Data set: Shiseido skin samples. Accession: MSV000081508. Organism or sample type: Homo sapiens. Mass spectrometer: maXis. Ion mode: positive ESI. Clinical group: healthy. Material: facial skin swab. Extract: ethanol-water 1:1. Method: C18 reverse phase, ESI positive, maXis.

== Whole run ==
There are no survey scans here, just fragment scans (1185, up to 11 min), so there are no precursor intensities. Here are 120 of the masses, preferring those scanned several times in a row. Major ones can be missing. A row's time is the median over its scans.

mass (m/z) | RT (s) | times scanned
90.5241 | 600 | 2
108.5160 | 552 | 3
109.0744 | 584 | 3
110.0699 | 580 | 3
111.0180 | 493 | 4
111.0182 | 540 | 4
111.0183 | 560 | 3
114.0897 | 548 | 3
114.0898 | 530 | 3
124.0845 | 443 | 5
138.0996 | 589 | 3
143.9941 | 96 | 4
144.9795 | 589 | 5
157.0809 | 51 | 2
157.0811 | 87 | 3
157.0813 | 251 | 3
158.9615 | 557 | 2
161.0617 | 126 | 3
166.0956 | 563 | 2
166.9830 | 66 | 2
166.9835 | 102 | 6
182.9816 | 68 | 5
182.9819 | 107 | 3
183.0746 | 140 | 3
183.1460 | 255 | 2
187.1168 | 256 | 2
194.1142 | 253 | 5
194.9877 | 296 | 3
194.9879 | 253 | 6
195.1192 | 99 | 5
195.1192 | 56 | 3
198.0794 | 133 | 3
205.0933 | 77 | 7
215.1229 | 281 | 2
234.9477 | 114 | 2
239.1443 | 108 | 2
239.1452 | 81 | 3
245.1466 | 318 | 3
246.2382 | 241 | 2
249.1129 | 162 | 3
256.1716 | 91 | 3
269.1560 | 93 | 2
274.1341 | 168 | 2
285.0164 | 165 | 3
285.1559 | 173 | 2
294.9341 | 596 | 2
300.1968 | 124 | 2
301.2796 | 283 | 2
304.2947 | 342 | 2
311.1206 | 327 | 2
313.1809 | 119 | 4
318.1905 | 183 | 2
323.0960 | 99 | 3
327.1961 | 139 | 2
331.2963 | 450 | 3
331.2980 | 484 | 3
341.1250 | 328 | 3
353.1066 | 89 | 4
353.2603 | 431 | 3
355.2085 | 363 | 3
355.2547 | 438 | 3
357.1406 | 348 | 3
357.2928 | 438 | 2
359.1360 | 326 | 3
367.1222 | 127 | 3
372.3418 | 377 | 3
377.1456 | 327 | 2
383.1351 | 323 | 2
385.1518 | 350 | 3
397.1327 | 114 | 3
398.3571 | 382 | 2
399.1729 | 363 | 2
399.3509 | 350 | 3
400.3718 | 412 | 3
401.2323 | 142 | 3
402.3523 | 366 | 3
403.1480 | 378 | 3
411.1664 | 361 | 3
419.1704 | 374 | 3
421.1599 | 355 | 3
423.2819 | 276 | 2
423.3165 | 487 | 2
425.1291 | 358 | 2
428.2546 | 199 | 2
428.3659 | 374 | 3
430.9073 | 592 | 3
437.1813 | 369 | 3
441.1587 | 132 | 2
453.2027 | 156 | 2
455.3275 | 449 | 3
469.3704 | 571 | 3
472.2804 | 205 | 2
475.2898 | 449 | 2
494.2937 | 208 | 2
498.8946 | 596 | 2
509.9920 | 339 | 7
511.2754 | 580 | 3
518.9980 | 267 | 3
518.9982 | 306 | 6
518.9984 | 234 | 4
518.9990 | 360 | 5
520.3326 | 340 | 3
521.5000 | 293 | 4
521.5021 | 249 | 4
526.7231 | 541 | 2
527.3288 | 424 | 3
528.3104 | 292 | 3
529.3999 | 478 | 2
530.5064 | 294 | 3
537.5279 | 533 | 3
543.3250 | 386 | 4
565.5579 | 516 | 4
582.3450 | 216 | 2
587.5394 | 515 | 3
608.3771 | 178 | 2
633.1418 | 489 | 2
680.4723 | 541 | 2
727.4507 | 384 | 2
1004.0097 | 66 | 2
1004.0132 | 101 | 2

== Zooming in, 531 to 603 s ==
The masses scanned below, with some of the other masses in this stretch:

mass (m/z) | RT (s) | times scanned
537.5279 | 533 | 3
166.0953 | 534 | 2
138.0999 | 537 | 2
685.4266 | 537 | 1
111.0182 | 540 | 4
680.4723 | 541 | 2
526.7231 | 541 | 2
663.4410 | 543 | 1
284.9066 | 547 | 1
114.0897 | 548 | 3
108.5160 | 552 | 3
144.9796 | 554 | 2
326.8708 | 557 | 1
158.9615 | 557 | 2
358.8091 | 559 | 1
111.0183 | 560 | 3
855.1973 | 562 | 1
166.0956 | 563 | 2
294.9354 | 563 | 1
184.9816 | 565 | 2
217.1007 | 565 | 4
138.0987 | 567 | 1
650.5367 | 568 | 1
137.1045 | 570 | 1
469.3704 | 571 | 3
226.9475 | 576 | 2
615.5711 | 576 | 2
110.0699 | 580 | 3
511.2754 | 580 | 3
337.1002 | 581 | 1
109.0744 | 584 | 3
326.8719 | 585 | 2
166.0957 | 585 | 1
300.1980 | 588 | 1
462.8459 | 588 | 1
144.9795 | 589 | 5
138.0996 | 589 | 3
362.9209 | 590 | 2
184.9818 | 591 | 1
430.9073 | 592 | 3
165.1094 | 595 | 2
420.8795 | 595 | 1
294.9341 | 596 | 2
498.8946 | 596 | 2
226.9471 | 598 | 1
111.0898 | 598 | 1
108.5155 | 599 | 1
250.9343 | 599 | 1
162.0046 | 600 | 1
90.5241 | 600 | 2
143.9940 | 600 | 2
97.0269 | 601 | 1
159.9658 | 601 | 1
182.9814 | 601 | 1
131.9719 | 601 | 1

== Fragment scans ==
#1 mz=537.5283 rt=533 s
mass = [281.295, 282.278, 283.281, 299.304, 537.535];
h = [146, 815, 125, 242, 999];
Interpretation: Tentatively N-[2-(hexadecanoylamino)ethyl]hexadecanamide, CCCCCCCCCCCCCCCC(=O)NCCNC(=O)CCCCCCCCCCCCCCC or a related isomer (C34H68N2O2, [M+H]+). (p = 0.67). Class: Fatty Acyls.
Peak formulas, by exact mass: 537.535 C34H69N2O2+ precursor; 299.304 C18H39N2O+; 282.278 C18H36NO+; 281.295 C18H37N2+

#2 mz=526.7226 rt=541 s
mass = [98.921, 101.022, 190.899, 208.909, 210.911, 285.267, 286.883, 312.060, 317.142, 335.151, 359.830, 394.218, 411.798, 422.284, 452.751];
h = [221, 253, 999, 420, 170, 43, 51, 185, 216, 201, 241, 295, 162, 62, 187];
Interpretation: Reads as inorganic or metal-containing ion. This scan alone may not settle the call. (p = 0.73)

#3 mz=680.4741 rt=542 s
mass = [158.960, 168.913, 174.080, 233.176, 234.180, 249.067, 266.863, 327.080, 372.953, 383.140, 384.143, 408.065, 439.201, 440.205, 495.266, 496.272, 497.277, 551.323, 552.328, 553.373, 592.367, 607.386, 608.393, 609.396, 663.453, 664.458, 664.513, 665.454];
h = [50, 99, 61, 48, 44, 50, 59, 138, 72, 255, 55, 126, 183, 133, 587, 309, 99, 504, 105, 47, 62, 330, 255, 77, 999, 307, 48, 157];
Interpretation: Ion formula probably C42H67NO4P+. (p = 0.63).
Peak formulas, by exact mass: 663.453 C42H64O4P+ (NH3 lost); 608.393 C37H55NO4P+ (C5H12 lost); 607.386 C38H56O4P+ (C4H11N lost); 551.323 C34H48O4P+; 495.266 C30H40O4P+; 439.201 C26H32O4P+; 383.140 C22H24O4P+

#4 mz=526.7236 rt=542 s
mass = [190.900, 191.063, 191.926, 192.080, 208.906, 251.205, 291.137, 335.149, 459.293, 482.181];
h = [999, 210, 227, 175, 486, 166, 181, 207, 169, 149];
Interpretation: Reads as inorganic or metal-containing ion. This scan alone may not settle the call. (p = 0.71)

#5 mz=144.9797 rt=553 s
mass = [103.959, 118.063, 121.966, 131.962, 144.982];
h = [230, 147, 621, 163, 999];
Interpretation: Reads as inorganic or metal-containing ion. (p = 0.80)

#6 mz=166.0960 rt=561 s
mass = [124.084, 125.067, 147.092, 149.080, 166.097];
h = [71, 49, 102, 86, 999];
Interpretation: Ion formula probably C8H12N3O+. This scan alone may not settle the call.

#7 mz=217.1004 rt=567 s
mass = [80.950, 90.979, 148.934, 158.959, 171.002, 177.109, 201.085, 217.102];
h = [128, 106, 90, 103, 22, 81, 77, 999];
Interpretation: Reads as inorganic or metal-containing ion. This scan alone may not settle the call. (p = 0.77)

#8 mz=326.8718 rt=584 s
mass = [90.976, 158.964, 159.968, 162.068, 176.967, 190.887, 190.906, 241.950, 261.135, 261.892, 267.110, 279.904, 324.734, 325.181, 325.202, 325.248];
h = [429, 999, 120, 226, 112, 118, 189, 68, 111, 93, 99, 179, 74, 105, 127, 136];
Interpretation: Reads as inorganic or metal-containing ion. This scan alone may not settle the call. (p = 0.64)

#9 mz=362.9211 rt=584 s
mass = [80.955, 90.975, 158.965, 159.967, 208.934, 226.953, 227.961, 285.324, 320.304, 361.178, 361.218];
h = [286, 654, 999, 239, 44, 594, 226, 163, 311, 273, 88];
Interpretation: Reads as inorganic or metal-containing ion. (p = 0.80)

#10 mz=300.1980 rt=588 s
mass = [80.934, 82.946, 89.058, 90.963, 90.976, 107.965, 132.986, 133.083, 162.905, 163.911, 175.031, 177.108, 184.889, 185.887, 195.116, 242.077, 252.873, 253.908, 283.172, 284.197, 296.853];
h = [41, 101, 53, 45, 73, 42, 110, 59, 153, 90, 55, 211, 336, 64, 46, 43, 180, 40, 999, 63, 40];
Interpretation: Ion formula probably C19H26NO2+. This scan alone may not settle the call.

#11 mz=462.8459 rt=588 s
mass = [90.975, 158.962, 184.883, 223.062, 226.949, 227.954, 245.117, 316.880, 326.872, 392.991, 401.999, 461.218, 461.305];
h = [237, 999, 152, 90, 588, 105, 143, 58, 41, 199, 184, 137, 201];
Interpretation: Reads as inorganic or metal-containing ion. (p = 0.80)

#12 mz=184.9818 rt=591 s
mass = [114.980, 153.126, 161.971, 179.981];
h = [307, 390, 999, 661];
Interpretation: Reads as inorganic or metal-containing ion. This scan alone may not settle the call. (p = 0.78)

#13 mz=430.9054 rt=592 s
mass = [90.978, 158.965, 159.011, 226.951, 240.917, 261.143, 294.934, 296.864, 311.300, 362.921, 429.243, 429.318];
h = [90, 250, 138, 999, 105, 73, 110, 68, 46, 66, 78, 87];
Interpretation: Reads as inorganic or metal-containing ion. (p = 0.80)

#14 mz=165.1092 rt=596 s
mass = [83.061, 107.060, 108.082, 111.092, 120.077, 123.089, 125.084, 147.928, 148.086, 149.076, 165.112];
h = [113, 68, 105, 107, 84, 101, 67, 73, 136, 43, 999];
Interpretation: Ion formula probably C6H14N4Na+. This scan alone may not settle the call. (p = 0.74).
Peak formulas, by exact mass: 165.112 C6H14N4Na+ precursor; 148.086 C6H11N3Na+ (NH3 lost); 123.089 C5H12N2Na+ (CH2N2 lost); 111.092 C6H11N2+ (H3N2Na lost); 83.061 C4H7N2+ (C2H7N2Na lost)

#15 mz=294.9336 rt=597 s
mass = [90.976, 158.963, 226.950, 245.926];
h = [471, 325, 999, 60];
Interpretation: Reads as inorganic or metal-containing ion. (p = 0.80)

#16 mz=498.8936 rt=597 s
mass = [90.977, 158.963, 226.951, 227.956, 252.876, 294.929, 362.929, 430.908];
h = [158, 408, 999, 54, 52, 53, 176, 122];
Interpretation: Reads as inorganic or metal-containing ion. (p = 0.80)

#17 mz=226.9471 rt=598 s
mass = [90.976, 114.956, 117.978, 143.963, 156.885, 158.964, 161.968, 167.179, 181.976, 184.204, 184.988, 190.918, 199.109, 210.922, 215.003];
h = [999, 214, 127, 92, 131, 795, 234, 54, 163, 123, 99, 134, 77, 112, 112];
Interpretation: Reads as inorganic or metal-containing ion. This scan alone may not settle the call. (p = 0.67)

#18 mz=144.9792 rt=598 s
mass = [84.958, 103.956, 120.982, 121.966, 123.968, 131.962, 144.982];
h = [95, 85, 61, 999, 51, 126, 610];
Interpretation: Reads as inorganic or metal-containing ion. (p = 0.80)

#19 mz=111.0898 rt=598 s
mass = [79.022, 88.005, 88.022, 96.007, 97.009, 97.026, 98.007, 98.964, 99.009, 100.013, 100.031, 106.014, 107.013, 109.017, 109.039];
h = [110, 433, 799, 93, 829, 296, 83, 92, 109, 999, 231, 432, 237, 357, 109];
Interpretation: Ion formula probably C6H11N2+. Much of the strong signal is not assigned to this ion.

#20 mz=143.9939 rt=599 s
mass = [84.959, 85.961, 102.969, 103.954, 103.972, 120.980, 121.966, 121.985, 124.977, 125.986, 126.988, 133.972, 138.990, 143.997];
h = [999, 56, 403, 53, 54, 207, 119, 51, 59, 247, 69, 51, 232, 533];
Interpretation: Reads as inorganic or metal-containing ion. (p = 0.80)

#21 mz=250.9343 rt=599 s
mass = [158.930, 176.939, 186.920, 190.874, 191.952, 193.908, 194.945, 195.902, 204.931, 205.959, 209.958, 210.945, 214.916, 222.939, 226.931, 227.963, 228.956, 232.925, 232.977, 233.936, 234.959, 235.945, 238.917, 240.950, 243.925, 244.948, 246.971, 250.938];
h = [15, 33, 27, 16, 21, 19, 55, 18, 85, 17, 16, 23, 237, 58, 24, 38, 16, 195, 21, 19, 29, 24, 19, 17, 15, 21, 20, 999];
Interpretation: Reads as inorganic or metal-containing ion. This scan alone may not settle the call. (p = 0.76)

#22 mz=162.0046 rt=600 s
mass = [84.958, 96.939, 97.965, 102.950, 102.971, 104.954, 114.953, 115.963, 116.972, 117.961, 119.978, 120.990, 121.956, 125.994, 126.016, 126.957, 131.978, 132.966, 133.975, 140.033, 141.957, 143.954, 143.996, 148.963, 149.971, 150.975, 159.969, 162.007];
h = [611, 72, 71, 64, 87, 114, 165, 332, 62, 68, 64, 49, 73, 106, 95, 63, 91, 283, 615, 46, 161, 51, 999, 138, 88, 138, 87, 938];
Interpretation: Reads as inorganic or metal-containing ion. This scan alone may not settle the call. (p = 0.78)

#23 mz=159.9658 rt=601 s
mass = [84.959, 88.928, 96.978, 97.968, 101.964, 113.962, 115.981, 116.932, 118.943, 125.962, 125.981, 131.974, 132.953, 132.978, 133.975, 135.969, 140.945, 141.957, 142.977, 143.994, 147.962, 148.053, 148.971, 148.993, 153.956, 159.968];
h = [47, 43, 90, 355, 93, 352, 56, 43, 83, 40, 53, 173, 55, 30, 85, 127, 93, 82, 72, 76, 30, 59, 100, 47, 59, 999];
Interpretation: Reads as inorganic or metal-containing ion. This scan alone may not settle the call. (p = 0.76)

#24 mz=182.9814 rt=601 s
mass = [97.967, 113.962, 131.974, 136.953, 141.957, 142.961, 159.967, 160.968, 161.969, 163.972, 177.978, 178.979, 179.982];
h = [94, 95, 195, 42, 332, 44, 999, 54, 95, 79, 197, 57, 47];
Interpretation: Reads as inorganic or metal-containing ion. (p = 0.80)

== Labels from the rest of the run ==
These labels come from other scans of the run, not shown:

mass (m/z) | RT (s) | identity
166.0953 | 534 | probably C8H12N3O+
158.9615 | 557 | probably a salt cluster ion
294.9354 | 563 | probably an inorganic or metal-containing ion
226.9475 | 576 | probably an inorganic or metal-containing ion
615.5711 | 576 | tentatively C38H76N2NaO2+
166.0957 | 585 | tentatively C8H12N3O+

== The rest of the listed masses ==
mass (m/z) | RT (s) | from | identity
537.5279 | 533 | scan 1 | tentatively N-[2-(hexadecanoylamino)ethyl]hexadecanamide or an isomer, C34H68N2O2 [M+H]+, usually a lab contaminant
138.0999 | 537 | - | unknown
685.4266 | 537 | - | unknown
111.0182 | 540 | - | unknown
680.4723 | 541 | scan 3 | tentatively C42H67NO4P+
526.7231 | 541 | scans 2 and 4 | probably an inorganic or metal-containing ion
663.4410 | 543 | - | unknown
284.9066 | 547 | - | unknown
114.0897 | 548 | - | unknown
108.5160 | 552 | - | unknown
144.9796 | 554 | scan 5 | probably an inorganic or metal-containing ion
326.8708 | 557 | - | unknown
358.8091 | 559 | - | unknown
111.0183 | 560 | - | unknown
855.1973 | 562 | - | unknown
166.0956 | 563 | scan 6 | tentatively C8H12N3O+
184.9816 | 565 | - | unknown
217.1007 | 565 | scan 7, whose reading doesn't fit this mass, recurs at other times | unknown (perhaps background, or a peak's tail)
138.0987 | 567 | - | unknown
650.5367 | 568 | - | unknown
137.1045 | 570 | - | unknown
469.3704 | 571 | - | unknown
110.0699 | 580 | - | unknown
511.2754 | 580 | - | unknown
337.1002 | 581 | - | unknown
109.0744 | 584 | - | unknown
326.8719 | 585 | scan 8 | probably an inorganic or metal-containing ion
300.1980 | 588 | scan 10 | tentatively C19H26NO2+
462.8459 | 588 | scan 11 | probably an inorganic or metal-containing ion
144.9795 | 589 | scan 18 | probably an inorganic or metal-containing ion
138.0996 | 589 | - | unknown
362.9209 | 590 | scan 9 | probably an inorganic or metal-containing ion
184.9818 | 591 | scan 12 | probably an inorganic or metal-containing ion
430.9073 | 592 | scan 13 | probably an inorganic or metal-containing ion
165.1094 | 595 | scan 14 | tentatively C6H14N4Na+
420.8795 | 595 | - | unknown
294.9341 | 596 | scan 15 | probably an inorganic or metal-containing ion
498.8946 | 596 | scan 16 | probably an inorganic or metal-containing ion
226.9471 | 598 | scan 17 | probably an inorganic or metal-containing ion
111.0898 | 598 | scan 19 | tentatively C6H11N2+ (the spectrum may be mixed)
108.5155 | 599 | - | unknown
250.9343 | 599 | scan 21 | probably an inorganic or metal-containing ion
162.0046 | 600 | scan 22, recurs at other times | probably an inorganic or metal-containing ion (perhaps background, or a peak's tail)
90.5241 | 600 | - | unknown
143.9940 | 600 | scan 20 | probably an inorganic or metal-containing ion
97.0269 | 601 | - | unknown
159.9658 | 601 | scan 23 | probably an inorganic or metal-containing ion
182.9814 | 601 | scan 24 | probably an inorganic or metal-containing ion
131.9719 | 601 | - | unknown